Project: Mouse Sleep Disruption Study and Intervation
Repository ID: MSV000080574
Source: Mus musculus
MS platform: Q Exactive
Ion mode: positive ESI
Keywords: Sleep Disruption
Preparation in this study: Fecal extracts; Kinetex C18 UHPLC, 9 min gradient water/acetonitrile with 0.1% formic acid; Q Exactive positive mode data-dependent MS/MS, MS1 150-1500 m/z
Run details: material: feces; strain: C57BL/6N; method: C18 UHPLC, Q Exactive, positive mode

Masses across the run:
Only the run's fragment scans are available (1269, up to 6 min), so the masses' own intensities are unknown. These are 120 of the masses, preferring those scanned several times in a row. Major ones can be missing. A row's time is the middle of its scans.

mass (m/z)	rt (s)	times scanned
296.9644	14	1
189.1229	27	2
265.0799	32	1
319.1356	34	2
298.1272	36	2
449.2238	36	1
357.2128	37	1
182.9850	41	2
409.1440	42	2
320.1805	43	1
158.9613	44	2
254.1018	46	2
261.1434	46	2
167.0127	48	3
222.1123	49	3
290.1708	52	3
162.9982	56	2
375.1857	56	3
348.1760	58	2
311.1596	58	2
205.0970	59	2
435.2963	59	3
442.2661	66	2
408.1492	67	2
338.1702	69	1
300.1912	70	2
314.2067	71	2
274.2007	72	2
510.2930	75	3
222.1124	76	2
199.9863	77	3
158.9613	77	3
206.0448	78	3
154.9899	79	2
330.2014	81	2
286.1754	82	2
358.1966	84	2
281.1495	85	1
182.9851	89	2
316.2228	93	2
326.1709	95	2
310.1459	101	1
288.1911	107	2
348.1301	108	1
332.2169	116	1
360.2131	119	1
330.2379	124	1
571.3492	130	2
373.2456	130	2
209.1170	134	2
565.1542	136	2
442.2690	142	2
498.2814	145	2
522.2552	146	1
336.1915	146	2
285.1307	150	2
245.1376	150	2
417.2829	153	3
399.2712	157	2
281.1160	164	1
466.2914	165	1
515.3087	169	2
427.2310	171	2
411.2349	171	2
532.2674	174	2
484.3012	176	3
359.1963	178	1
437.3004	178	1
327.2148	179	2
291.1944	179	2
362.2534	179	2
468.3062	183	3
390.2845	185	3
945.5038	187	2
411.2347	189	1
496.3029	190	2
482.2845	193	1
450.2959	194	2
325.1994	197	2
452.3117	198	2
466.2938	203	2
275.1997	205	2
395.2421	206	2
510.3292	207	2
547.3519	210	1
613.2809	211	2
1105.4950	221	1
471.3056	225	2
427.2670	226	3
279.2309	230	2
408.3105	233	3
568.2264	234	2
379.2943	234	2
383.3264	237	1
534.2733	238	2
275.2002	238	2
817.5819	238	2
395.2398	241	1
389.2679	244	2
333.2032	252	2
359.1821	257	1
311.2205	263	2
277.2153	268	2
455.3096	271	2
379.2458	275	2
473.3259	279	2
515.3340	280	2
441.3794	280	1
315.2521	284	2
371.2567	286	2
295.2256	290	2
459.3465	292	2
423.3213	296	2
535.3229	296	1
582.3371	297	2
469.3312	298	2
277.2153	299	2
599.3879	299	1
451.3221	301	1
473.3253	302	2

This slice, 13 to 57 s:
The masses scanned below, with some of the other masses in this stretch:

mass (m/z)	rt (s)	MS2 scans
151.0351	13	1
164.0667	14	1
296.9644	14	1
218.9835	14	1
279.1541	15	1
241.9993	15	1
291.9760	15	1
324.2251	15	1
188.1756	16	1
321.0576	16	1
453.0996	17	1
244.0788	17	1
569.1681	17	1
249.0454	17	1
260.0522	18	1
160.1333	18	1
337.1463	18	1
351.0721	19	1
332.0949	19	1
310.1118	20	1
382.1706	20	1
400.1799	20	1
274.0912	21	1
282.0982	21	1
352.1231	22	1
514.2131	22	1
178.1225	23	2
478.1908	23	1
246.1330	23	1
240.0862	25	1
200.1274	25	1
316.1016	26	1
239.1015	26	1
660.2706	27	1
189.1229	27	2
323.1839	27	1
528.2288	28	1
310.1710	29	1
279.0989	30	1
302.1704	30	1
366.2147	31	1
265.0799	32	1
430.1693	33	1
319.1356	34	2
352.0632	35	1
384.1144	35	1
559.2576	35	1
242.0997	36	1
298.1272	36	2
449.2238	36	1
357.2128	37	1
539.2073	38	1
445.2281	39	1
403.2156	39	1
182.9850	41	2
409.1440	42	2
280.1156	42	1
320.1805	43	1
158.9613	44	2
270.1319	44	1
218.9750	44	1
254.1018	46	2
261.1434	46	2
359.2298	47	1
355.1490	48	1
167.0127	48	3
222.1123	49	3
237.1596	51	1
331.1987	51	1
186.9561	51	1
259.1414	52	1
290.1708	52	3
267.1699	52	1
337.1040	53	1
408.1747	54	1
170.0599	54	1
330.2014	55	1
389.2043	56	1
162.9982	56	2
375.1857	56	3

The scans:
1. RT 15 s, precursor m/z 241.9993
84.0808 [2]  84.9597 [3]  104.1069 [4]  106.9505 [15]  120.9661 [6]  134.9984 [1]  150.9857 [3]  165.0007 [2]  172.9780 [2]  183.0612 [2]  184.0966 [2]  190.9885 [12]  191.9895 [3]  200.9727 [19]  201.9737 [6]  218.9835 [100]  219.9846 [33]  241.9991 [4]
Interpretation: Likely inorganic or metal-containing ion.

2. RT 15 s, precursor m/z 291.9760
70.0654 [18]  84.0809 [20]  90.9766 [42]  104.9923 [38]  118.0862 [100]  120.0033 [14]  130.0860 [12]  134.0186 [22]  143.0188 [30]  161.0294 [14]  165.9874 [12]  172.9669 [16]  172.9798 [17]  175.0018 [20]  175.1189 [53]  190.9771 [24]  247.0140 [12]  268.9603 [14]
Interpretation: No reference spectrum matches. No formula scored well. Low-mass fragments fit 84.0809 C5H10N+, 70.0654 C4H8N+.

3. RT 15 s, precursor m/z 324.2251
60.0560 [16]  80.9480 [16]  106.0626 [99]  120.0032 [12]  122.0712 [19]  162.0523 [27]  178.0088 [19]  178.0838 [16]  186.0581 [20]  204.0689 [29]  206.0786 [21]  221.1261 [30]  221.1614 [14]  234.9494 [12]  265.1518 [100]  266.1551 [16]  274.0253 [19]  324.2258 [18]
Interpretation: Best ion formula, uncertain: C15H31N3NaO3+. This ion alone may not settle the call.
Peaks: 106.0626 C5H9NNa+ | 122.0712 C6H8N3+ | 178.0838 C8H13NNaO2+ | 221.1261 C10H18N2NaO2+ | 221.1614 C11H22N2NaO+ | 265.1518 C12H22N2NaO3+ (loss of C3H9N) | 324.2258 C15H31N3NaO3+ (precursor)

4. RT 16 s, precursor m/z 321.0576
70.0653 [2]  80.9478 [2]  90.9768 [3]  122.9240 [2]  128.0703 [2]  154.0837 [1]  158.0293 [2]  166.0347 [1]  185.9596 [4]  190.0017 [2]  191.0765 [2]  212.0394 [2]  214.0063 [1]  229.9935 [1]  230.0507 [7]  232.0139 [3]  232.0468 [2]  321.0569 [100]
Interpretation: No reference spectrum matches. No formula scored well. Neutral losses: C3H9NO2 to 229.9935. Low-mass fragments fit 70.0653 C4H8N+.

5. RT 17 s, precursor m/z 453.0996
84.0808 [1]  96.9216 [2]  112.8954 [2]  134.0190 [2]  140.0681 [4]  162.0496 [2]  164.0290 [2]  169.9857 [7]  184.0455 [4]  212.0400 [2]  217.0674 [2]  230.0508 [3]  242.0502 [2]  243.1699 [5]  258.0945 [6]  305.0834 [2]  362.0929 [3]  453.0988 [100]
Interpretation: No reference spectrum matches. No formula scored well. Low-mass fragments fit 84.0808 C5H10N+.

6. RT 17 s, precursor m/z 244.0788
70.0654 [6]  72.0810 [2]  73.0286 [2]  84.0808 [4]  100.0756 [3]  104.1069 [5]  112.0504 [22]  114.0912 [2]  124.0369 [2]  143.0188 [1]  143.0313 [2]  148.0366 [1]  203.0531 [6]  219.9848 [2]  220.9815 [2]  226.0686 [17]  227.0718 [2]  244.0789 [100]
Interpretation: [M+Na]+ of C8H15NO6; a weak lead is N-acetylglucosamine, CC(=O)NC1C(O)OC(CO)C(O)C1O or something close to it.
Ranked candidates for C8H15NO6 [M+Na]+: N-acetylglucosamine, CC(=O)NC1C(O)OC(CO)C(O)C1O 0.35 | N-Acetyl-D-Mannosamine, CC(=O)NC(C=O)C(O)C(O)C(O)CO 0.12 | none of these 0.53
Peaks: 70.0654 C4H8N+ | 72.0810 C4H10N+ | 73.0286 C3H5O2+ | 84.0808 C5H10N+ | 100.0756 C5H10NO+ | 104.1069 C5H14NO+ | 114.0912 C6H12NO+ | 124.0369 C4H7NNaO2+ | 143.0313 C4H8NaO4+ | 203.0531 C6H12NaO6+ (loss of C2H3N) | 226.0686 C8H13NNaO5+ (loss of H2O) | 244.0789 C8H15NNaO6+ (precursor)

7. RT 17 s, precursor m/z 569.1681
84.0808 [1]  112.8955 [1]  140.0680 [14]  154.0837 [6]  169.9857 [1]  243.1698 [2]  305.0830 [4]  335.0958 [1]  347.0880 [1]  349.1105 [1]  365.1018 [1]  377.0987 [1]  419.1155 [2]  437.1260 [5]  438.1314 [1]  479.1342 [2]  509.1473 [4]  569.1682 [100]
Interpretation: The ion is C20H34NaO17+. A better scan would help confirm this.

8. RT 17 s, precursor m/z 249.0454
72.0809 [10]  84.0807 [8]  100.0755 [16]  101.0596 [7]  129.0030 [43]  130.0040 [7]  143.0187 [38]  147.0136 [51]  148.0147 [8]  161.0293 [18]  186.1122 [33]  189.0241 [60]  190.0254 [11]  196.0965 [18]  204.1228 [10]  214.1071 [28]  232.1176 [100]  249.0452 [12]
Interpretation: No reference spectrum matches. No formula scored well. Neutral losses: C2H4O2 to 189.0241.

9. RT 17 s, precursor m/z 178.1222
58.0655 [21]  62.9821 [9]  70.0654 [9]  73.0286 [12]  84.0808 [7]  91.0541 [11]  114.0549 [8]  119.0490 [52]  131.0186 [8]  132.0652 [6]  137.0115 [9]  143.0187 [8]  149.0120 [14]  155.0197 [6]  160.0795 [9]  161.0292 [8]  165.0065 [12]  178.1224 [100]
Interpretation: Ion C11H16NO+, likely [M+H]+ of C11H15NO; structure open.

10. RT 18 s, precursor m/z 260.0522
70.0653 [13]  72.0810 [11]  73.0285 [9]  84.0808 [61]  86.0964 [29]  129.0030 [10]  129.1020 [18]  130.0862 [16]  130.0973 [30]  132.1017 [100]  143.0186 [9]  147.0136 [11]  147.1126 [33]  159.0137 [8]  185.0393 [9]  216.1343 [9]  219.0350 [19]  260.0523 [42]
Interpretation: Appears at about the same time as scan 6, and the two masses fit one molecule, C8H15NO6, as [M+Na]+ there and [M+K]+ here. From this scan alone: Best ion formula, uncertain: C6H15NO8P+. The call may need more than this one scan.
Ranked candidates for C6H14NO8P [M+H]+: glycero-3-phosphoserine, NC(COP(=O)(O)OCC(O)CO)C(=O)O 0.33 | none of these 0.67
Peaks: 70.0653 C4H8N+ | 72.0810 C4H10N+ | 73.0285 C3H5O2+ | 84.0808 C5H10N+ | 86.0964 C5H12N+ | 130.0862 C6H12NO2+ | 260.0523 C6H15NO8P+ (precursor)

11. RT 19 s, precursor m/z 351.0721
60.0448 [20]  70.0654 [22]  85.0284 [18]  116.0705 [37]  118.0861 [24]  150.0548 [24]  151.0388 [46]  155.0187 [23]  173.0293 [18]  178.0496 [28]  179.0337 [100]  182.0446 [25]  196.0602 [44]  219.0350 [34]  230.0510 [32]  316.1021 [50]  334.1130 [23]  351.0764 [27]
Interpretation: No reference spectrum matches. No formula scored well. Low-mass fragments fit 118.0861 C5H12NO2+, 116.0705 C5H10NO2+, 85.0284 C4H5O2+, 70.0654 C4H8N+, 60.0448 C2H6NO+.

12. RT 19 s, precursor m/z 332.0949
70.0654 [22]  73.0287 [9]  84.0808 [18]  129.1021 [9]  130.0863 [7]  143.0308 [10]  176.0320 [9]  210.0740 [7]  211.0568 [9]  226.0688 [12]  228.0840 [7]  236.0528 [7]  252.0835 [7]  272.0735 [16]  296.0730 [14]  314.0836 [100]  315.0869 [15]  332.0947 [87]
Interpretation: Ion C11H19NNaO9+, likely [M+Na]+ of C11H19NO9; structure open.
Ranked candidates for C11H19NO9 [M+Na]+: N-acetylneuraminate, CC(=O)NC1C(O)CC(O)(C(=O)O)OC1C(O)C(O)CO 0.28 | CC(=O)NC(O)(CC(=O)C(=O)O)CC(O)C(O)C(O)CO 0.08 | CC(=O)N(O)C1C(O)CC(O)(C(=O)O)OC1CC(O)CO 0.07 | CC(=O)NC1CC(O)(C(=O)O)OC(C(O)C(O)CO)C1O 0.07 | none of these 0.50
Peaks: 70.0654 C4H8N+ | 73.0287 C3H5O2+ | 84.0808 C5H10N+ | 130.0863 C6H12NO2+ | 143.0308 C4H8NaO4+ | 210.0740 C8H13NNaO4+ | 211.0568 C8H12NaO5+ | 226.0688 C8H13NNaO5+ | 228.0840 C8H15NNaO5+ | 252.0835 C10H15NNaO5+ (loss of CH4O4) | 272.0735 C9H15NNaO7+ (loss of C2H4O2) | 314.0836 C11H17NNaO8+ (loss of H2O) | 332.0947 C11H19NNaO9+ (precursor)

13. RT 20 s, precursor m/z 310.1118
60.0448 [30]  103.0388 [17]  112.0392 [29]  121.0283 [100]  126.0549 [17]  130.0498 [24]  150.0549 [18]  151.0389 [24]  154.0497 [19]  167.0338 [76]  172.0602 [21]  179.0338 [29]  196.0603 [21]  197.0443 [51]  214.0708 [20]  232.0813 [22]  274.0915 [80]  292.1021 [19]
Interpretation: Elutes with scan 12, and together they fit one molecule, C11H19NO9, as [M+Na]+ there and [M+H]+ here. [M+H]+, C11H19NO9, C(O)C(O)C(O)C1OC(O)(C(=O)O)CC(O)C1N=C(C)O, N-acetylneuraminate [level 2] The spectrum does not separate it from Aceneuramic acid (CC(=O)NC(C(O)CC(=O)C(=O)O)C(O)C(O)C(O)CO).
Peaks: 60.0448 C2H6NO+ | 103.0388 C4H7O3+ | 112.0392 C5H6NO2+ | 121.0283 C7H5O2+ | 126.0549 C6H8NO2+ | 130.0498 C5H8NO3+ | 150.0549 C8H8NO2+ | 151.0389 C8H7O3+ | 154.0497 C7H8NO3+ | 167.0338 C8H7O4+ | 172.0602 C7H10NO4+ | 179.0338 C9H7O4+ | 196.0603 C9H10NO4+ | 197.0443 C9H9O5+ | 214.0708 C9H12NO5+ | 232.0813 C9H14NO6+ (loss of C2H6O3) | 274.0915 C11H16NO7+ (loss of 2 H2O) | 292.1021 C11H18NO8+ (loss of H2O)

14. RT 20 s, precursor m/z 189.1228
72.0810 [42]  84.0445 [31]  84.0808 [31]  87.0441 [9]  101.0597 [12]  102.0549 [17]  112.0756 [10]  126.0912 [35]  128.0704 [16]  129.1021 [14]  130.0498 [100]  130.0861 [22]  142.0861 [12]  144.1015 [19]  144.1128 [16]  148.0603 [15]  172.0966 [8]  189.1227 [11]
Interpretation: Ion C8H17N2O3+, likely [M+H]+ of C8H16N2O3; structure open.
Peaks: 72.0810 C4H10N+ | 84.0445 C4H6NO+ | 84.0808 C5H10N+ | 87.0441 C4H7O2+ | 101.0597 C5H9O2+ (loss of C3H8N2O) | 102.0549 C4H8NO2+ (loss of C4H9NO) | 112.0756 C6H10NO+ (loss of C2H7NO2) | 126.0912 C7H12NO+ (loss of CH5NO2) | 128.0704 C6H10NO2+ (loss of C2H7NO) | 129.1021 C6H13N2O+ (loss of C2H4O2) | 130.0498 C5H8NO3+ (loss of C3H9N) | 130.0861 C6H12NO2+ (loss of C2H5NO) | 142.0861 C7H12NO2+ (loss of CH5NO) | 144.1015 C7H14NO2+ (loss of CH3NO) | 172.0966 C8H14NO3+ (loss of NH3) | 189.1227 C8H17N2O3+ (precursor)

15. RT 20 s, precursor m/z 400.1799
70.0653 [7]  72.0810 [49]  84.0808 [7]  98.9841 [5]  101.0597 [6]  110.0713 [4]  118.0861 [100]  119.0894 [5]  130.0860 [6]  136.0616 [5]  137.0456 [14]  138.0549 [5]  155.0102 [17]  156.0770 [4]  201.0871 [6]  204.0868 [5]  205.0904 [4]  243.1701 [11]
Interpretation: Best ion formula, uncertain: C15H30NO11+. This ion alone may not settle the call.
Peaks: 70.0653 C4H8N+ | 72.0810 C4H10N+ | 84.0808 C5H10N+ | 101.0597 C5H9O2+ | 118.0861 C5H12NO2+ | 130.0860 C6H12NO2+ | 138.0549 C7H8NO2+ | 204.0868 C8H14NO5+

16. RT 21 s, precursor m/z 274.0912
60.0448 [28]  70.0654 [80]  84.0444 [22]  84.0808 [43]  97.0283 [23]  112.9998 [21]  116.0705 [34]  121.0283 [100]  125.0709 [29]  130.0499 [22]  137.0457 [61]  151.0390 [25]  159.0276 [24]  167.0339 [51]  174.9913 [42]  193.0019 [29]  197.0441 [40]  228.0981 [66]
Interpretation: Appears at about the same time as scan 13, and together they fit one molecule, C11H19NO9, as [M+H]+ there and [M+H-2H2O]+ here. From this scan alone: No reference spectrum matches. Tentative formulas, best first: C11H16NO7+, score 0.49. Low-mass fragments fit 130.0499 C5H8NO3+, 116.0705 C5H10NO2+, 84.0808 C5H10N+, 84.0444 C4H6NO+, 70.0654 C4H8N+, 60.0448 C2H6NO+.

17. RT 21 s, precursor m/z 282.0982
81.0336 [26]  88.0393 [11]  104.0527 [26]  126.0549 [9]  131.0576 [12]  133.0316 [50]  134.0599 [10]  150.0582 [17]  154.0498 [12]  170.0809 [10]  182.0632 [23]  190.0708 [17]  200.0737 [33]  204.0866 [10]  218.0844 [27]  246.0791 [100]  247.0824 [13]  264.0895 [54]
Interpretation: Ion C10H20NO6S+, likely [M+H]+ of C10H19NO6S; structure open.
Ranked candidates for C10H19NO6S [M+H]+: CSCCC(NCC(=O)C(O)C(O)CO)C(=O)O 0.12 | none of these 0.88
Peaks: 81.0336 C5H5O+ | 88.0393 C3H6NO2+ | 104.0527 C4H10NS+ | 126.0549 C6H8NO2+ | 133.0316 C5H9O2S+ | 134.0599 C8H8NO+ | 150.0582 C5H12NO2S+ | 154.0498 C7H8NO3+ | 170.0809 C8H12NO3+ | 182.0632 C9H12NOS+ | 190.0708 C7H12NO5+ (loss of C3H8OS) | 200.0737 C9H14NO2S+ | 204.0866 C8H14NO5+ (loss of C2H6OS) | 218.0844 C9H16NO3S+ (loss of CH2O2 + H2O) | 246.0791 C10H16NO4S+ (loss of 2 H2O) | 264.0895 C10H18NO5S+ (loss of H2O)

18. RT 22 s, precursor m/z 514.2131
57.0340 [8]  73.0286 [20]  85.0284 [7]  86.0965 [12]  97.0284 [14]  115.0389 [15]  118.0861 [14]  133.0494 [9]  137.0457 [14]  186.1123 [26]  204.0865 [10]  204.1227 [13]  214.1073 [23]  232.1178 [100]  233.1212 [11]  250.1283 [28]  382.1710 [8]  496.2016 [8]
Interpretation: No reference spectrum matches. Tentative formulas, best first: C20H36NO14+, score 0.80. The first would be C20H35NO14 as [M+H]+. If C20H36NO14+: assigned ions: 496.2016 C20H34NO13+, 382.1710 C15H28NO10+, 250.1283 C10H20NO6+, 232.1178 C10H18NO5+, 214.1073 C10H16NO4+, 204.1227 C9H18NO4+, 204.0865 C8H14NO5+, 186.1123 C9H16NO3+, 133.0494 C5H9O4+, 118.0861 C5H12NO2+, 115.0389 C5H7O3+, 97.0284 C5H5O2+, 86.0965 C5H12N+, 85.0284 C4H5O2+, 73.0286 C3H5O2+, 57.0340 C3H5O+.

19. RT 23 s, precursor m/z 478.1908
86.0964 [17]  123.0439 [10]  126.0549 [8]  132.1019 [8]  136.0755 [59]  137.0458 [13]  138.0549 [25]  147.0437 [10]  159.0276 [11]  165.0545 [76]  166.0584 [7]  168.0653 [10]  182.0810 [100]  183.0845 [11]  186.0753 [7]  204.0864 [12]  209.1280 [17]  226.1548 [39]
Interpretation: Best ion formula, uncertain: C20H32NO12+.
Peaks: 86.0964 C5H12N+ | 123.0439 C7H7O2+ | 126.0549 C6H8NO2+ | 132.1019 C6H14NO2+ | 136.0755 C8H10NO+ | 138.0549 C7H8NO2+ | 147.0437 C9H7O2+ | 159.0276 C6H7O5+ | 165.0545 C9H9O3+ | 168.0653 C8H10NO3+ | 182.0810 C9H12NO3+ | 186.0753 C8H12NO4+ | 204.0864 C8H14NO5+

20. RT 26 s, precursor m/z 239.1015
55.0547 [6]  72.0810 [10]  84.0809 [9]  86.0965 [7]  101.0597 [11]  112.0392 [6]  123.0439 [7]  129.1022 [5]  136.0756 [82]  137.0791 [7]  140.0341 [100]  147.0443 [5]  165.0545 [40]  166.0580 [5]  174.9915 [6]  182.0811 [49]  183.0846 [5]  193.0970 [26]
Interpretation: Likely Gly-Tyr, NCC(=O)NC(Cc1ccc(O)cc1)C(=O)O or a close isomer (C11H14N2O4, [M+H]+).
Peaks: 55.0547 C4H7+ | 72.0810 C4H10N+ | 84.0809 C5H10N+ | 86.0965 C5H12N+ | 101.0597 C5H9O2+ | 112.0392 C5H6NO2+ | 123.0439 C7H7O2+ | 136.0756 C8H10NO+ | 140.0341 C6H6NO3+ (loss of C5H9NO) | 147.0443 C9H7O2+ (loss of C2H8N2O2) | 165.0545 C9H9O3+ (loss of C2H6N2O) | 182.0811 C9H12NO3+ (loss of C2H3NO) | 193.0970 C10H13N2O2+ (loss of CH2O2)

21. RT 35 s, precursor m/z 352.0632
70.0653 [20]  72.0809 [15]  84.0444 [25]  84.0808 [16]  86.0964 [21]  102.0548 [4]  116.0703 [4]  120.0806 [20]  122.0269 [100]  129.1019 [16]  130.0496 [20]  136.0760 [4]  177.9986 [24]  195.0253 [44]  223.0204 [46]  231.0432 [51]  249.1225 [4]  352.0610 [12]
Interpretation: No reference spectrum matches. Tentative formulas, best first: C11H18N3O6S2+, score 0.11. Neutral losses: C5H7NO3 to 223.0204. Low-mass fragments fit 130.0496 C5H8NO3+, 120.0806 C8H10N+, 86.0964 C5H12N+, 84.0808 C5H10N+, 84.0444 C4H6NO+, 72.0809 C4H10N+, 70.0653 C4H8N+.

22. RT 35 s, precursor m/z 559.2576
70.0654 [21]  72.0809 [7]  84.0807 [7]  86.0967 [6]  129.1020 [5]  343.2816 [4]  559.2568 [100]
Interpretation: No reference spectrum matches. No formula scored well. Low-mass fragments fit 86.0967 C5H12N+, 84.0807 C5H10N+, 72.0809 C4H10N+, 70.0654 C4H8N+.

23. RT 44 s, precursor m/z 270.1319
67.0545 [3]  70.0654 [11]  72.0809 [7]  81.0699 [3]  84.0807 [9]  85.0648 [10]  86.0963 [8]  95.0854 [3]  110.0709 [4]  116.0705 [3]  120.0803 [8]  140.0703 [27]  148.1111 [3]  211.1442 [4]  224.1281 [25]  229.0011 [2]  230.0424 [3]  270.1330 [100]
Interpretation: Best ion formula, uncertain: C13H20NO5+.
Peaks: 67.0545 C5H7+ | 70.0654 C4H8N+ | 72.0809 C4H10N+ | 81.0699 C6H9+ | 84.0807 C5H10N+ | 85.0648 C5H9O+ | 86.0963 C5H12N+ | 95.0854 C7H11+ | 116.0705 C5H10NO2+ | 120.0803 C8H10N+ | 140.0703 C7H10NO2+ | 148.1111 C10H14N+ | 224.1281 C12H18NO3+ (loss of CH2O2) | 270.1330 C13H20NO5+ (precursor)

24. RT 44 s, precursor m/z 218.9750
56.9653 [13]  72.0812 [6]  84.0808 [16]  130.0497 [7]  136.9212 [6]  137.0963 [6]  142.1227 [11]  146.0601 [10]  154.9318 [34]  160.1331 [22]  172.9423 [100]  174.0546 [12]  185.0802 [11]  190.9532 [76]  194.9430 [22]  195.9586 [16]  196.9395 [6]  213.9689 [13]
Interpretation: Likely inorganic or metal-containing ion.

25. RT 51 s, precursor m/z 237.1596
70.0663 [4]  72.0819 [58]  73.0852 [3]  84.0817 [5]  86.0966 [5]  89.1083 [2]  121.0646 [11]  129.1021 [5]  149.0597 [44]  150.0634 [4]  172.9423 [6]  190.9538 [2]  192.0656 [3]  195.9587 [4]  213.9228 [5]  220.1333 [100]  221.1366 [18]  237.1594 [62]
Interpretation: Ion C13H21N2O2+, likely [M+H]+ of C13H20N2O2; structure open. A better scan would help confirm this.
Ranked candidates for C13H20N2O2 [M+H]+: N-(4-aminobutyl)-3-(4-hydroxyphenyl)propanimidic acid, NCCCCNC(=O)CCc1ccc(O)cc1 0.11 | N-(4-aminobutyl)-3-(2-hydroxyphenyl)propanamide, NCCCCNC(=O)CCc1ccccc1O 0.10 | none of these 0.79
Peaks: 84.0817 C5H10N+ | 86.0966 C5H12N+ | 121.0646 C8H9O+ | 129.1021 C6H13N2O+ | 149.0597 C9H9O2+ (loss of C4H12N2) | 220.1333 C13H18NO2+ (loss of NH3) | 237.1594 C13H21N2O2+ (precursor)

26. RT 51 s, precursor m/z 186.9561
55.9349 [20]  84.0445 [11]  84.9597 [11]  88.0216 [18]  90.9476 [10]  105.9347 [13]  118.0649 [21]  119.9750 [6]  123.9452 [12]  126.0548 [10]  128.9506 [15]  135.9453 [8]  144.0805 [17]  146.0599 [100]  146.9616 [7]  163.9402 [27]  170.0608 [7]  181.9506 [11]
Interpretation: Likely inorganic or metal-containing ion.

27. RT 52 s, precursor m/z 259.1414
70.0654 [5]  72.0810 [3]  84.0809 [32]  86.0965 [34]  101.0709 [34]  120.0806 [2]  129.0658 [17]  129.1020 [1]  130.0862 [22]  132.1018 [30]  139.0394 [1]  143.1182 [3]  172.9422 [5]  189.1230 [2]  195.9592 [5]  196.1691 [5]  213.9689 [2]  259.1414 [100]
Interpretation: Comes out with scan 25, and together they fit one molecule, C13H20N2O2, as [M+H]+ there and [M+Na]+ here. Going by this scan only: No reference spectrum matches. No formula scored well. Low-mass fragments fit 143.1182 C7H15N2O+, 101.0709 C4H9N2O+, 86.0965 C5H12N+, 84.0809 C5H10N+, 72.0810 C4H10N+, 70.0654 C4H8N+.

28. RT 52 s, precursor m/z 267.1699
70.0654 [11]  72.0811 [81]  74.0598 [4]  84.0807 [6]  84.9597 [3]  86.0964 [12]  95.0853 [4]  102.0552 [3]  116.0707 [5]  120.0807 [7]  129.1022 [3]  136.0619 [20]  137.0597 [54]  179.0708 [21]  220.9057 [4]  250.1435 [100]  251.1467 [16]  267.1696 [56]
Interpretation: [M+H]+ of C14H22N2O3, probably COc1cc(CCC(=O)NCCCCN)ccc1O.
Ranked candidates for C14H22N2O3 [M+H]+: COc1cc(CCC(=O)NCCCCN)ccc1O 0.74 | none of these 0.26
Peaks: 70.0654 C4H8N+ | 72.0811 C4H10N+ | 84.0807 C5H10N+ | 86.0964 C5H12N+ | 116.0707 C5H10NO2+ | 120.0807 C8H10N+ | 137.0597 C8H9O2+ | 179.0708 C10H11O3+ (loss of C4H12N2) | 250.1435 C14H20NO3+ (loss of NH3) | 267.1696 C14H23N2O3+ (precursor)

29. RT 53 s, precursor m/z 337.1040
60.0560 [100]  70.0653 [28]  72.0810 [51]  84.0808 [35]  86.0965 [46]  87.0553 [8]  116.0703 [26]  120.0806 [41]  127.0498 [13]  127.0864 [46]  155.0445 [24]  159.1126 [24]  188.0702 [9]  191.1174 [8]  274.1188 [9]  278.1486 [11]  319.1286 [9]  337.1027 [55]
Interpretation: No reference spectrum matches. Tentative formulas, best first: C15H17N2O7+, score 0.09. Low-mass fragments fit 155.0445 C6H7N2O3+, 127.0498 C5H7N2O2+, 120.0806 C8H10N+, 116.0703 C5H10NO2+, 87.0553 C3H7N2O+, 86.0965 C5H12N+, 84.0808 C5H10N+, 72.0810 C4H10N+, 70.0653 C4H8N+.

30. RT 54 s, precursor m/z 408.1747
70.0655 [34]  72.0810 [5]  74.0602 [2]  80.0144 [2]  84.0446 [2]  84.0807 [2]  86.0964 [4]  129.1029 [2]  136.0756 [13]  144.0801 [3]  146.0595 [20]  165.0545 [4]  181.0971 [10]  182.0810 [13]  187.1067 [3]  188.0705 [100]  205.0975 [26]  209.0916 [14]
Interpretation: Ion C19H26N3O7+, likely [M+H]+ of C19H25N3O7; structure open. A better scan would help confirm this.
Ranked candidates for C19H25N3O7 [M+H]+: Glu-Pro-Tyr, NC(CCC(=O)O)C(=O)N1CCCC1C(=O)NC(Cc1ccc(O)cc1)C(=O)O 0.46 | none of these 0.54
Peaks: 70.0655 C4H8N+ | 72.0810 C4H10N+ | 86.0964 C5H12N+ | 136.0756 C8H10NO+ | 146.0595 C9H8NO+ | 165.0545 C9H9O3+ | 181.0971 C9H13N2O2+ | 182.0810 C9H12NO3+ | 188.0705 C11H10NO2+ | 205.0975 C11H13N2O2+ | 209.0916 C10H13N2O3+

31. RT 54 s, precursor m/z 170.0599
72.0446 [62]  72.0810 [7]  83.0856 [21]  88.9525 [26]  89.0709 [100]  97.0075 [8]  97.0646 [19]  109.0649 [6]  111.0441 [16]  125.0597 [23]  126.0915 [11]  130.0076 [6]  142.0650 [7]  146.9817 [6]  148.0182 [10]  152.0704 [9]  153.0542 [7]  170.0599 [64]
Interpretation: Best ion formula, uncertain: C11H8NO+. Possibly formed in the source. Some main peaks are unassigned, so the spectrum may be mixed.

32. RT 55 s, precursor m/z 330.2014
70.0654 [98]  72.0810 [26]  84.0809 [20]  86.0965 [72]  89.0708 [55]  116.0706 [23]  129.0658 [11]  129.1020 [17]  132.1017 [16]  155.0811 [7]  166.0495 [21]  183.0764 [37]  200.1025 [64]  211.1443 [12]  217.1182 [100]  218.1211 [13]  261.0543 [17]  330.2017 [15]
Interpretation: Ion C15H28N3O5+, likely [M+H]+ of C15H27N3O5; structure open.
Ranked candidates for C15H27N3O5 [M+H]+: Ile-Pro-Thr, CCC(C)C(N)C(=O)N1CCCC1C(=O)NC(C(=O)O)C(C)O 0.07 | Leu-Pro-Thr, CC(C)CC(N)C(=O)N1CCCC1C(=O)NC(C(=O)O)C(C)O 0.03 | none of these 0.90
Peaks: 70.0654 C4H8N+ | 72.0810 C4H10N+ | 84.0809 C5H10N+ | 86.0965 C5H12N+ | 89.0708 C3H9N2O+ | 116.0706 C5H10NO2+ | 129.0658 C5H9N2O2+ | 129.1020 C6H13N2O+ | 132.1017 C6H14NO2+ | 155.0811 C7H11N2O2+ | 166.0495 C8H8NO3+ | 183.0764 C8H11N2O3+ | 200.1025 C8H14N3O3+ | 211.1443 C11H19N2O2+ | 217.1182 C9H17N2O4+ | 330.2017 C15H28N3O5+ (precursor)

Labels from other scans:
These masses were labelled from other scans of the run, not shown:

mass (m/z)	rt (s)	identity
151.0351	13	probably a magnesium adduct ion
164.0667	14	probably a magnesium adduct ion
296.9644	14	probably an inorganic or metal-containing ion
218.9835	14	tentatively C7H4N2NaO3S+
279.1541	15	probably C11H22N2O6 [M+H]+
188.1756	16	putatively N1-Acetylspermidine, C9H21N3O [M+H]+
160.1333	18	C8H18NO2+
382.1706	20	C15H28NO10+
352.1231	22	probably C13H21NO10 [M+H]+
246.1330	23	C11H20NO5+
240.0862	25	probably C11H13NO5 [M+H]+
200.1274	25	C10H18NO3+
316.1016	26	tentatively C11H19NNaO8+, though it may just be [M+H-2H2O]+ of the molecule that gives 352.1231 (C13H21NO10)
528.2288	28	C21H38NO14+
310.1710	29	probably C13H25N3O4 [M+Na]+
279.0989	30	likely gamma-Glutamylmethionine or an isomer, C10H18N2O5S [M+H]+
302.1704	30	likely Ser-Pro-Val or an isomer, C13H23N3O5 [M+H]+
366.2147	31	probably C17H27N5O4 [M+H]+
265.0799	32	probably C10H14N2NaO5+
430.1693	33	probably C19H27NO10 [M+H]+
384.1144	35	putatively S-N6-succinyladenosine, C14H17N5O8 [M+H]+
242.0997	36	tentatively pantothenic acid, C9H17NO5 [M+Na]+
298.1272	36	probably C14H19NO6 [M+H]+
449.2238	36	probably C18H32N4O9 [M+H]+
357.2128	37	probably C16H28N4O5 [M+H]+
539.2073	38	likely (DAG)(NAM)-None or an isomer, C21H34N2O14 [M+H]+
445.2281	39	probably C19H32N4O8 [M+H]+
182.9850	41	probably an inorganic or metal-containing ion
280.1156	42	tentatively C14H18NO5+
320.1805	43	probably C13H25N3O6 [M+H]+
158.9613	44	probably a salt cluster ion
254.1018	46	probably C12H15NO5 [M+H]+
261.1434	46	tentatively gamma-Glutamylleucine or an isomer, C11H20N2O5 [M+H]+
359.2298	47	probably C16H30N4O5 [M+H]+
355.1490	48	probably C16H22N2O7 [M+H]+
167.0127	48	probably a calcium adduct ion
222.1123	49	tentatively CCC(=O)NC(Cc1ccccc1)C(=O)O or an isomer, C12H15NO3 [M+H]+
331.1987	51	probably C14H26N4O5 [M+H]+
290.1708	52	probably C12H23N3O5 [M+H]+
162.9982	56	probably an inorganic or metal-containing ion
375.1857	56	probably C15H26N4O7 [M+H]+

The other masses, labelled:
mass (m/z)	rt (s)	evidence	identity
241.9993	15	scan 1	probably an inorganic or metal-containing ion
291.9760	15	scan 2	unassigned
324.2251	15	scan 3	tentatively C15H31N3NaO3+
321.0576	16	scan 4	unassigned
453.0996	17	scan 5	unassigned
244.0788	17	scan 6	tentatively N-acetylglucosamine or an isomer, C8H15NO6 [M+Na]+
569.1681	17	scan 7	probably C20H34NaO17+
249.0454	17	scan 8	unassigned
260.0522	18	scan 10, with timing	tentatively C6H15NO8P+, though it may just be [M+K]+ of the molecule that gives 244.0788 (tentatively N-acetylglucosamine or an isomer)
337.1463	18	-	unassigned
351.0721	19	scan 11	unassigned
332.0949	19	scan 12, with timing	probably [M+Na]+ of the molecule that gives 310.1118 (putatively N-acetylneuraminate or an isomer)
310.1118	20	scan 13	putatively N-acetylneuraminate or an isomer, C11H19NO9 [M+H]+
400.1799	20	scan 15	tentatively C15H30NO11+
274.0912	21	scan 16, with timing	probably [M+H-2H2O]+ of the molecule that gives 310.1118 (putatively N-acetylneuraminate or an isomer)
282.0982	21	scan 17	probably C10H19NO6S [M+H]+
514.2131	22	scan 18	unassigned
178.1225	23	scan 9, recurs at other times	probably C11H15NO [M+H]+ (perhaps background, or a peak's tail)
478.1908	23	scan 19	tentatively C20H32NO12+
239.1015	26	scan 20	likely Gly-Tyr or an isomer, C11H14N2O4 [M+H]+
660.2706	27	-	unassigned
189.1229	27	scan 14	probably C8H16N2O3 [M+H]+
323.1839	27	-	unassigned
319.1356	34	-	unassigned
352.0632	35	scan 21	unassigned
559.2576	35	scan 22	unassigned
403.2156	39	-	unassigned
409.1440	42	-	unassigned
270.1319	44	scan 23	tentatively C13H20NO5+
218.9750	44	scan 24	probably an inorganic or metal-containing ion
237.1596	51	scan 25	probably C13H20N2O2 [M+H]+
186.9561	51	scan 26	probably an inorganic or metal-containing ion
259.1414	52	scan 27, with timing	probably [M+Na]+ of the molecule that gives 237.1596 (C13H20N2O2)
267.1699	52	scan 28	likely COc1cc(CCC(=O)NCCCCN)ccc1O, C14H22N2O3 [M+H]+
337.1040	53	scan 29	unassigned
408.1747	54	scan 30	probably C19H25N3O7 [M+H]+
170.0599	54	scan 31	tentatively C11H8NO+ (the spectrum may be mixed)
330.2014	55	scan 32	probably C15H27N3O5 [M+H]+
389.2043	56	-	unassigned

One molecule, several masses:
- At 20 s, 3 masses probably come from one molecule, putatively N-acetylneuraminate or an isomer (C11H19NO9): 310.1118 [M+H]+, 332.0949 [M+Na]+ and 274.0912 [M+H-2H2O]+.
- At 51 s, 2 masses probably come from one molecule, C13H20N2O2: 237.1596 [M+H]+ and 259.1414 [M+Na]+.